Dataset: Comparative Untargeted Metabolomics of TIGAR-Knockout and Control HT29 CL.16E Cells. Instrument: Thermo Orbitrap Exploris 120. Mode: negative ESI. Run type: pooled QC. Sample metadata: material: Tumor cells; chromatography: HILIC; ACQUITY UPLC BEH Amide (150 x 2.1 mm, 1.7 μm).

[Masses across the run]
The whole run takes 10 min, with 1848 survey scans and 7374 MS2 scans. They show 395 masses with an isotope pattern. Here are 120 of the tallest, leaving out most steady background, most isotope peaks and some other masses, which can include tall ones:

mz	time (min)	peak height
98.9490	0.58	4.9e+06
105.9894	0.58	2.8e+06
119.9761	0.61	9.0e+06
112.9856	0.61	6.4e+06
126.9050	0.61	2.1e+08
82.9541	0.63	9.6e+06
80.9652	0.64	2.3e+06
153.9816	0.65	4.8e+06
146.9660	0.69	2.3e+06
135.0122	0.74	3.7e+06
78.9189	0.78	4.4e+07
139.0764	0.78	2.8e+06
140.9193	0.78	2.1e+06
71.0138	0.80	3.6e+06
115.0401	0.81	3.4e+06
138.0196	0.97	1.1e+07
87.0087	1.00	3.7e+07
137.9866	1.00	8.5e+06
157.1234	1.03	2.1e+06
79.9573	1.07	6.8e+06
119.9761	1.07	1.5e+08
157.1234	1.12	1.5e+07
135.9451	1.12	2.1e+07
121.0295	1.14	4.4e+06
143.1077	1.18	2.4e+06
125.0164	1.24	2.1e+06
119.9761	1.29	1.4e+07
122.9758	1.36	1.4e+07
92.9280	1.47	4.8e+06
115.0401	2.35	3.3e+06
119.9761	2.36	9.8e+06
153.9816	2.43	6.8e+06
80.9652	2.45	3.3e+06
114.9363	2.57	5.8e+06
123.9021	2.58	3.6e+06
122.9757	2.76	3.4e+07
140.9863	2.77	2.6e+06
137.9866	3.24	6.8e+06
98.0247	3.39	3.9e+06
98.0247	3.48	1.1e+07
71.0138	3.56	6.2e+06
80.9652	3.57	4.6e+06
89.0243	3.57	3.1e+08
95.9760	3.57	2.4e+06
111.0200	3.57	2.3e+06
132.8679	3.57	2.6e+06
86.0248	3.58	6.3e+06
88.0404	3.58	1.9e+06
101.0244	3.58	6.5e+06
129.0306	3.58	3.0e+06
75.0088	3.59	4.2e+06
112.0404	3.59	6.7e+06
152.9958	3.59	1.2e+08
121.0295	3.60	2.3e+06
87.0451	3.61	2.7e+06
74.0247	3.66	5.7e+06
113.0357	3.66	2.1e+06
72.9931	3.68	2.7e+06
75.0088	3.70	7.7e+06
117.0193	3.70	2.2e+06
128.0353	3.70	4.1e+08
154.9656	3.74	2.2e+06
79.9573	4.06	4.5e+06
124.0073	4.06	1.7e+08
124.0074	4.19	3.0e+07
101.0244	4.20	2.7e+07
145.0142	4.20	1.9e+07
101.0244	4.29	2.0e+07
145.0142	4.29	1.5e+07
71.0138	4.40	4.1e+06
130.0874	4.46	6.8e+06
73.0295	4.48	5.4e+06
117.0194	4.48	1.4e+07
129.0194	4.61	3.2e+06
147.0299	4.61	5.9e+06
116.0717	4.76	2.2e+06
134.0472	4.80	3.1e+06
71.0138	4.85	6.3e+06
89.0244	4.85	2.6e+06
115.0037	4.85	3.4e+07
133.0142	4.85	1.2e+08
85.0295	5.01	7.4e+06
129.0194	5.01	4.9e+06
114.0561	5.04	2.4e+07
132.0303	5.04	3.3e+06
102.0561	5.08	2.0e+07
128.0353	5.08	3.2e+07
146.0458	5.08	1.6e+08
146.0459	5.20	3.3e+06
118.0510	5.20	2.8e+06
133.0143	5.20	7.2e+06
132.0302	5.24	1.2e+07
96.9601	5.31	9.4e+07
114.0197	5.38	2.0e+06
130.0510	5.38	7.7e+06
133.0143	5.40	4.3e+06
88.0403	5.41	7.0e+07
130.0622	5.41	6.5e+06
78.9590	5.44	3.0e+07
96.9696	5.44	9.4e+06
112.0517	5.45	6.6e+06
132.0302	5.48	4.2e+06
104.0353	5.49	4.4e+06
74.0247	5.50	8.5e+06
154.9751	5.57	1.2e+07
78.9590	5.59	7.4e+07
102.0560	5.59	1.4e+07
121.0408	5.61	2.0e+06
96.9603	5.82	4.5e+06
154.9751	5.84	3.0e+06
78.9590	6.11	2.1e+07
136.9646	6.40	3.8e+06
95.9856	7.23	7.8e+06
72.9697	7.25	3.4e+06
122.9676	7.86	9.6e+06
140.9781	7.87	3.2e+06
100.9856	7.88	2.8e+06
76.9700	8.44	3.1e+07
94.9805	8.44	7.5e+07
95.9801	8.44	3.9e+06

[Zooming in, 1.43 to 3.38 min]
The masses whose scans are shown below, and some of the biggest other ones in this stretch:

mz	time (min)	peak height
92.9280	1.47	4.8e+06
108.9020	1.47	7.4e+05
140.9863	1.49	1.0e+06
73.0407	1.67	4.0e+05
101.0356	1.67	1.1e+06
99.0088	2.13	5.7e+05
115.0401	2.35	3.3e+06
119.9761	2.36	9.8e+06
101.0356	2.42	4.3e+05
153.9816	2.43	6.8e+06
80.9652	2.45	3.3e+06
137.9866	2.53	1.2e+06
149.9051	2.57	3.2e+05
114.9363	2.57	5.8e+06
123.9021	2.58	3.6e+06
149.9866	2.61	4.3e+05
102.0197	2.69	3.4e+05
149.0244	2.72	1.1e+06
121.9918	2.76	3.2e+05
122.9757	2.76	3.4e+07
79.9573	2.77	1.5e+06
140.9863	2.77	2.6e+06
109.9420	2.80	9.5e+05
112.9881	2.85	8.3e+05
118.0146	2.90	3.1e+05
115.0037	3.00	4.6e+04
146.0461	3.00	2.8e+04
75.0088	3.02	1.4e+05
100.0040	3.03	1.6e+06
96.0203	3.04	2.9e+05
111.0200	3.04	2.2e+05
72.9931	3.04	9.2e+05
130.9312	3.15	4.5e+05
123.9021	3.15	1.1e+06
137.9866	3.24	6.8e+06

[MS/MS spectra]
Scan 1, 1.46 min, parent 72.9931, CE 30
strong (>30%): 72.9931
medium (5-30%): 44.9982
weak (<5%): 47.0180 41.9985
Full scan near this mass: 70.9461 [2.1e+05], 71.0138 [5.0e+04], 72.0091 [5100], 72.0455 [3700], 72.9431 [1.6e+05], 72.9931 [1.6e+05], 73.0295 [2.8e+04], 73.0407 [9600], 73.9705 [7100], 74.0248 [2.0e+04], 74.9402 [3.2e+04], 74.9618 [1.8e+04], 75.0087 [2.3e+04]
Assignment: The ion is C2HO3-. The spectrum may be mixed.
Fragment ions: 72.9931: precursor; 44.9982: CHO2- (CO lost)
Chance of each structure for C2H2O3 [M-H]-: glyoxylate, O=CC(=O)O: 0.30; something else: 0.70

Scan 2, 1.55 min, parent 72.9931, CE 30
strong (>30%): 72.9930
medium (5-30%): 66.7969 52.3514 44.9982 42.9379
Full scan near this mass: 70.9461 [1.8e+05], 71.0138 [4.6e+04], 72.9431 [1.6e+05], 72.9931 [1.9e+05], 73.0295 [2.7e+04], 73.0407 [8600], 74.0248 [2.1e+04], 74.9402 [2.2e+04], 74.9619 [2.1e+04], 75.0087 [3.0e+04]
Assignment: The ion is C2HO3-. This scan alone may not settle the call. The spectrum may be mixed.
Fragment ions: 72.9930: precursor; 44.9982: CHO2- (CO lost)
Chance of each structure for C2H2O3 [M-H]-: glyoxylate, O=CC(=O)O: 0.27; something else: 0.73

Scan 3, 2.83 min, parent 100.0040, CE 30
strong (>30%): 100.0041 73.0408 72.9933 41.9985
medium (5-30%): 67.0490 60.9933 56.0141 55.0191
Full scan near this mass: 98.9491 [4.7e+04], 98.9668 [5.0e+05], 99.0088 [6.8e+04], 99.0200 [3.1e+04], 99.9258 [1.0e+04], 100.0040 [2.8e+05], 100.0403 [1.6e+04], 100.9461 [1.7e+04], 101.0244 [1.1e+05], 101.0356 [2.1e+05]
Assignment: C3H2NO3-; most likely C3H3NO3 as [M-H]-. No structure assigned.
Fragment ions: 100.0041: precursor; 72.9933: C2HO3- (HCN lost); 60.9933: CHO3- (C2HN lost); 56.0141: C2H2NO- (CO2 lost); 41.9985: CNO- (C2H2O2 lost)
Chance of each structure for C3H3NO3 [M-H]-: 2,4-Oxazolidinedione, O=C1COC(=O)N1: 0.07; 1,3-oxazolidine-2,5-dione, O=C1CNC(=O)O1: 0.06; 3-oxoaziridine-2-carboxylic acid, O=C(O)C1NC1=O: 0.06; O=c1cc(O)[nH]o1 (in silico): 0.04; something else: 0.77

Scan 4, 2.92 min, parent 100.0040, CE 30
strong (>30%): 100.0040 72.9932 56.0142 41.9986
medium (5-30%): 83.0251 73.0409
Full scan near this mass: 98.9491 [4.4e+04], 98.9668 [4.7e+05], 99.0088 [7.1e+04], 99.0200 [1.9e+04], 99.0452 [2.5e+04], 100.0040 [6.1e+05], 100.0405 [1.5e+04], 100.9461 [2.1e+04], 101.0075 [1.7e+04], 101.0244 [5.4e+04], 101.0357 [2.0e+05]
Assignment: C3H2NO3-; most likely C3H3NO3 as [M-H]-. No structure assigned.
Fragment ions: 100.0040: precursor; 72.9932: C2HO3- (HCN lost); 56.0142: C2H2NO- (CO2 lost); 41.9986: CNO- (C2H2O2 lost)
Chance of each structure for C3H3NO3 [M-H]-: 2,4-Oxazolidinedione, O=C1COC(=O)N1: 0.07; 1,3-oxazolidine-2,5-dione, O=C1CNC(=O)O1: 0.06; 3-oxoaziridine-2-carboxylic acid, O=C(O)C1NC1=O: 0.06; O=c1cc(O)[nH]o1 (in silico): 0.04; something else: 0.77

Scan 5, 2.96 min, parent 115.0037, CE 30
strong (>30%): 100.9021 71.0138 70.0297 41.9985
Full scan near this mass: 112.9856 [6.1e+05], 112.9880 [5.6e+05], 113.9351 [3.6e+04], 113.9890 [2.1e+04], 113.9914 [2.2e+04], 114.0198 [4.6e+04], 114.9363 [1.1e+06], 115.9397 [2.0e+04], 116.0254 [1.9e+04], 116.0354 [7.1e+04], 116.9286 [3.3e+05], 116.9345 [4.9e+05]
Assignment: The ion is C4H3O4-. The spectrum may be mixed.

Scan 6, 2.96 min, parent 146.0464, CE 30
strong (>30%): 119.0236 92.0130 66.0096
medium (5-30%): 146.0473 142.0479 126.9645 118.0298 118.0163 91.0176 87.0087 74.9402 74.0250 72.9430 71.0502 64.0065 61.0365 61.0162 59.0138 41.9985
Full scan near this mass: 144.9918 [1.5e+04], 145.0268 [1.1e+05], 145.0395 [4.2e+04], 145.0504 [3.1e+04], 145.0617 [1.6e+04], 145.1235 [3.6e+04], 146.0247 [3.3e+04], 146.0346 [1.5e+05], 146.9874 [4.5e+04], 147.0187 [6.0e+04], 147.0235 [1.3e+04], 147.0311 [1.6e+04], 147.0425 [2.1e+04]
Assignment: Ion formula probably C5H8NO4-. This scan alone may not settle the call. The spectrum may be mixed.

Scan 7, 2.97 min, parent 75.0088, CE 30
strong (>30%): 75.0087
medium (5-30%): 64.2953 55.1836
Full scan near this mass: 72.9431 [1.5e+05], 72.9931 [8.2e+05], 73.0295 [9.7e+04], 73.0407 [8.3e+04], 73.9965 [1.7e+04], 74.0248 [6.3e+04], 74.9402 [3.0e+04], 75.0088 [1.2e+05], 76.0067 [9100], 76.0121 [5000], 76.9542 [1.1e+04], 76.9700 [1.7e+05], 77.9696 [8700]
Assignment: The ion is C2H3O3-. May be an in-source fragment.

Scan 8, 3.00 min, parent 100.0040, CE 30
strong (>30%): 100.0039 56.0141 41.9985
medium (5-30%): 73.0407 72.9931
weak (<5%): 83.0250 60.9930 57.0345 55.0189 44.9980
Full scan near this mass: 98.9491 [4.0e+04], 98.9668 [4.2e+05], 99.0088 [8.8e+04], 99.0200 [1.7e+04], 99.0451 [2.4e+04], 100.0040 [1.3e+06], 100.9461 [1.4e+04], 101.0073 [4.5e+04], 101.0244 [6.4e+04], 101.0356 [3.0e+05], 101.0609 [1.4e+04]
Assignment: C3H2NO3-; most likely C3H3NO3 as [M-H]-. No structure assigned.
Fragment ions: 100.0039: precursor; 72.9931: C2HO3- (HCN lost); 56.0141: C2H2NO- (CO2 lost); 41.9985: CNO- (C2H2O2 lost)
Chance of each structure for C3H3NO3 [M-H]-: 4-hydroxy-2H-1,2-oxazol-5-one, O=c1o[nH]cc1O: 0.10; 2,4-Oxazolidinedione, O=C1COC(=O)N1: 0.07; 1,3-oxazolidine-2,5-dione, O=C1CNC(=O)O1: 0.05; O=c1cc(O)[nH]o1 (in silico): 0.04; something else: 0.74

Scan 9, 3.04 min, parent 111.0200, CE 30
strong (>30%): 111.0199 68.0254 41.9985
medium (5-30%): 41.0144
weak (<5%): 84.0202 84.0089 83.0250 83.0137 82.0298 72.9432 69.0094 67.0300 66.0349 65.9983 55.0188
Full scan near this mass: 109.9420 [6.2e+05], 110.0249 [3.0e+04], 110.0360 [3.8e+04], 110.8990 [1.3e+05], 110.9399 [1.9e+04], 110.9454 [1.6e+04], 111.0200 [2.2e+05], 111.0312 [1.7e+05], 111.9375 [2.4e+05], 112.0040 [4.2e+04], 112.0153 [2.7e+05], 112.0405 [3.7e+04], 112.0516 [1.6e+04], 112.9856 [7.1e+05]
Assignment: C4H3N2O2-; most likely C4H4N2O2 as [M-H]-. No structure assigned.
Fragment ions: 111.0199: precursor; 84.0089: C3H2NO2- (HCN lost); 83.0250: C3H3N2O- (CO lost); 69.0094: C2HN2O- (C2H2O lost); 67.0300: C3H3N2- (CO2 lost); 41.9985: CNO- (C3H3NO lost)
Chance of each structure for C4H4N2O2 [M-H]-: Uracil, O=c1cc[nH]c(=O)[nH]1: 0.19; 4-hydroxy-1H-pyrimidin-6-one, O=c1cc(O)nc[nH]1: 0.11; something else: 0.70

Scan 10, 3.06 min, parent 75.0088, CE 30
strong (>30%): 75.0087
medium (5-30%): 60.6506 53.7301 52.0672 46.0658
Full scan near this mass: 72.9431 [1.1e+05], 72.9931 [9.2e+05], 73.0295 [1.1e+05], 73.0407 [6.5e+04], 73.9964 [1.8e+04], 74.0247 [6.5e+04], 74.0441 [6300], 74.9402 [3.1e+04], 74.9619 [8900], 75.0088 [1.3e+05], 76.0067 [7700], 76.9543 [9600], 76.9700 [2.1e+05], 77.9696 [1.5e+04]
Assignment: The ion is C2H3O3-. May be an in-source fragment.

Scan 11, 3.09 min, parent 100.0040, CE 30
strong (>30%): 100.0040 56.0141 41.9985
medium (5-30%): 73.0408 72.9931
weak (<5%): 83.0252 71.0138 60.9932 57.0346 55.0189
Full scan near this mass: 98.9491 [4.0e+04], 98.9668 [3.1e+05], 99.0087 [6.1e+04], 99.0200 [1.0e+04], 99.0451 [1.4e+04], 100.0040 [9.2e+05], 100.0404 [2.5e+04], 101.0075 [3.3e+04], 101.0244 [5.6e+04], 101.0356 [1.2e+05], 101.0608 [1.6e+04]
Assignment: C3H2NO3-; most likely C3H3NO3 as [M-H]-. No structure assigned.
Fragment ions: 100.0040: precursor; 72.9931: C2HO3- (HCN lost); 56.0141: C2H2NO- (CO2 lost); 41.9985: CNO- (C2H2O2 lost)
Chance of each structure for C3H3NO3 [M-H]-: 4-hydroxy-2H-1,2-oxazol-5-one, O=c1o[nH]cc1O: 0.10; 2,4-Oxazolidinedione, O=C1COC(=O)N1: 0.07; 1,3-oxazolidine-2,5-dione, O=C1CNC(=O)O1: 0.05; O=c1cc(O)[nH]o1 (in silico): 0.04; something else: 0.74

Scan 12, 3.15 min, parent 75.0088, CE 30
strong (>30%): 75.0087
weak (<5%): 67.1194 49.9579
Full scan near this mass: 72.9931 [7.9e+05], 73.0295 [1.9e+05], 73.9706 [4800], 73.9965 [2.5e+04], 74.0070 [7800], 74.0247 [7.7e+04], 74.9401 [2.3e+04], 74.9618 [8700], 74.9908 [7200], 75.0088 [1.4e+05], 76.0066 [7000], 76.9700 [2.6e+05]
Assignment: The ion is C2H3O3-. May be an in-source fragment.

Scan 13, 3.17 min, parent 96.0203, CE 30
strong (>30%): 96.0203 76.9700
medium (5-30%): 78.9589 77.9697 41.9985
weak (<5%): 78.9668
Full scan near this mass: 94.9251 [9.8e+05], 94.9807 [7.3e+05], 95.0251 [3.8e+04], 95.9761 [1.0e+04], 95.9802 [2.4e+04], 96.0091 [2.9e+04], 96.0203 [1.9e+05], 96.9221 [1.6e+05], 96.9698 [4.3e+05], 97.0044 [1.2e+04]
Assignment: Likely inorganic or metal-containing ion.

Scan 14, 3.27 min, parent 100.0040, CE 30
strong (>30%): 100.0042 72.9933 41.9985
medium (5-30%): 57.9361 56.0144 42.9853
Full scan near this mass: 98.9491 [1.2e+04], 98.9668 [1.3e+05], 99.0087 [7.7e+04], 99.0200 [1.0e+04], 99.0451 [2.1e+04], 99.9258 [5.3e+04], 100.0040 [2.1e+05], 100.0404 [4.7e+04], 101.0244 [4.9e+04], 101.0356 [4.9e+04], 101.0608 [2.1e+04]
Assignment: The ion is C3H2NO3-.
Fragment ions: 100.0042: precursor; 72.9933: C2HO3- (HCN lost); 56.0144: C2H2NO- (CO2 lost); 41.9985: CNO- (C2H2O2 lost)

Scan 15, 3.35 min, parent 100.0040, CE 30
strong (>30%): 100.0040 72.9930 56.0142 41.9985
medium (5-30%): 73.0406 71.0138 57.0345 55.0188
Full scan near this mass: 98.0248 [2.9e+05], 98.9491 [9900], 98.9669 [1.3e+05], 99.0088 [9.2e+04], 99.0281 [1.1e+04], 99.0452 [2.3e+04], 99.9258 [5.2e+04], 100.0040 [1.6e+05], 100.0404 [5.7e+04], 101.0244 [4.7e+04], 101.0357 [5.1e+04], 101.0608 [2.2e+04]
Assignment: C3H2NO3-; most likely C3H3NO3 as [M-H]-. No structure assigned.
Fragment ions: 100.0040: precursor; 72.9930: C2HO3- (HCN lost); 56.0142: C2H2NO- (CO2 lost); 41.9985: CNO- (C2H2O2 lost)
Chance of each structure for C3H3NO3 [M-H]-: 2,4-Oxazolidinedione, O=C1COC(=O)N1: 0.07; 1,3-oxazolidine-2,5-dione, O=C1CNC(=O)O1: 0.06; 3-oxoaziridine-2-carboxylic acid, O=C(O)C1NC1=O: 0.06; O=c1cc(O)[nH]o1 (in silico): 0.04; something else: 0.77

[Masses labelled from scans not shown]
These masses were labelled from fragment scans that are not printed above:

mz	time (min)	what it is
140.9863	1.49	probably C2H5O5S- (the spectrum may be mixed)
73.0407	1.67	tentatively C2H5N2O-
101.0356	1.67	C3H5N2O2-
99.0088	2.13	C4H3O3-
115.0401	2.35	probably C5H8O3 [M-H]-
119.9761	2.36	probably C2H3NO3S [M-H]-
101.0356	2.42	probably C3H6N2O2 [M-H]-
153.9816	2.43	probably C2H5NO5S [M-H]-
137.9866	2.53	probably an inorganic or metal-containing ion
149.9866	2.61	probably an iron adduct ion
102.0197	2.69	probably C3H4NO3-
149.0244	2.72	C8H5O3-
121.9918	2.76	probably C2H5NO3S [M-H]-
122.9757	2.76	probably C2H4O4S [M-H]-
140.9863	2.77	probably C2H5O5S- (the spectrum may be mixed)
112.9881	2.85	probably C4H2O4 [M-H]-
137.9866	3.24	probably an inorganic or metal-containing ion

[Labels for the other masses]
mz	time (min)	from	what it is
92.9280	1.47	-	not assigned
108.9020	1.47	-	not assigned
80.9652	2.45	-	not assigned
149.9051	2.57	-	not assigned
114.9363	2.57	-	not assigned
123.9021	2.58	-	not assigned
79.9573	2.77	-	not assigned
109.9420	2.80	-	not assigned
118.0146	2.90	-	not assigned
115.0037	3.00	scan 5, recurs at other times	probably C4H3O4- (the spectrum may be mixed) (perhaps background, or a peak's tail)
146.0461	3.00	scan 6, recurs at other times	tentatively C5H8NO4- (the spectrum may be mixed) (perhaps background, or a peak's tail)
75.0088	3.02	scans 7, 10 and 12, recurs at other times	probably C2H3O3- (perhaps background, or a peak's tail)
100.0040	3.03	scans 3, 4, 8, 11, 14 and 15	probably C3H3NO3 [M-H]-
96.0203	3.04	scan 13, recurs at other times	probably an inorganic or metal-containing ion (perhaps background, or a peak's tail)
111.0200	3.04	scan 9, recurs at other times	probably C4H4N2O2 [M-H]- (perhaps background, or a peak's tail)
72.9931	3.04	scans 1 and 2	C2HO3- (the spectrum may be mixed)
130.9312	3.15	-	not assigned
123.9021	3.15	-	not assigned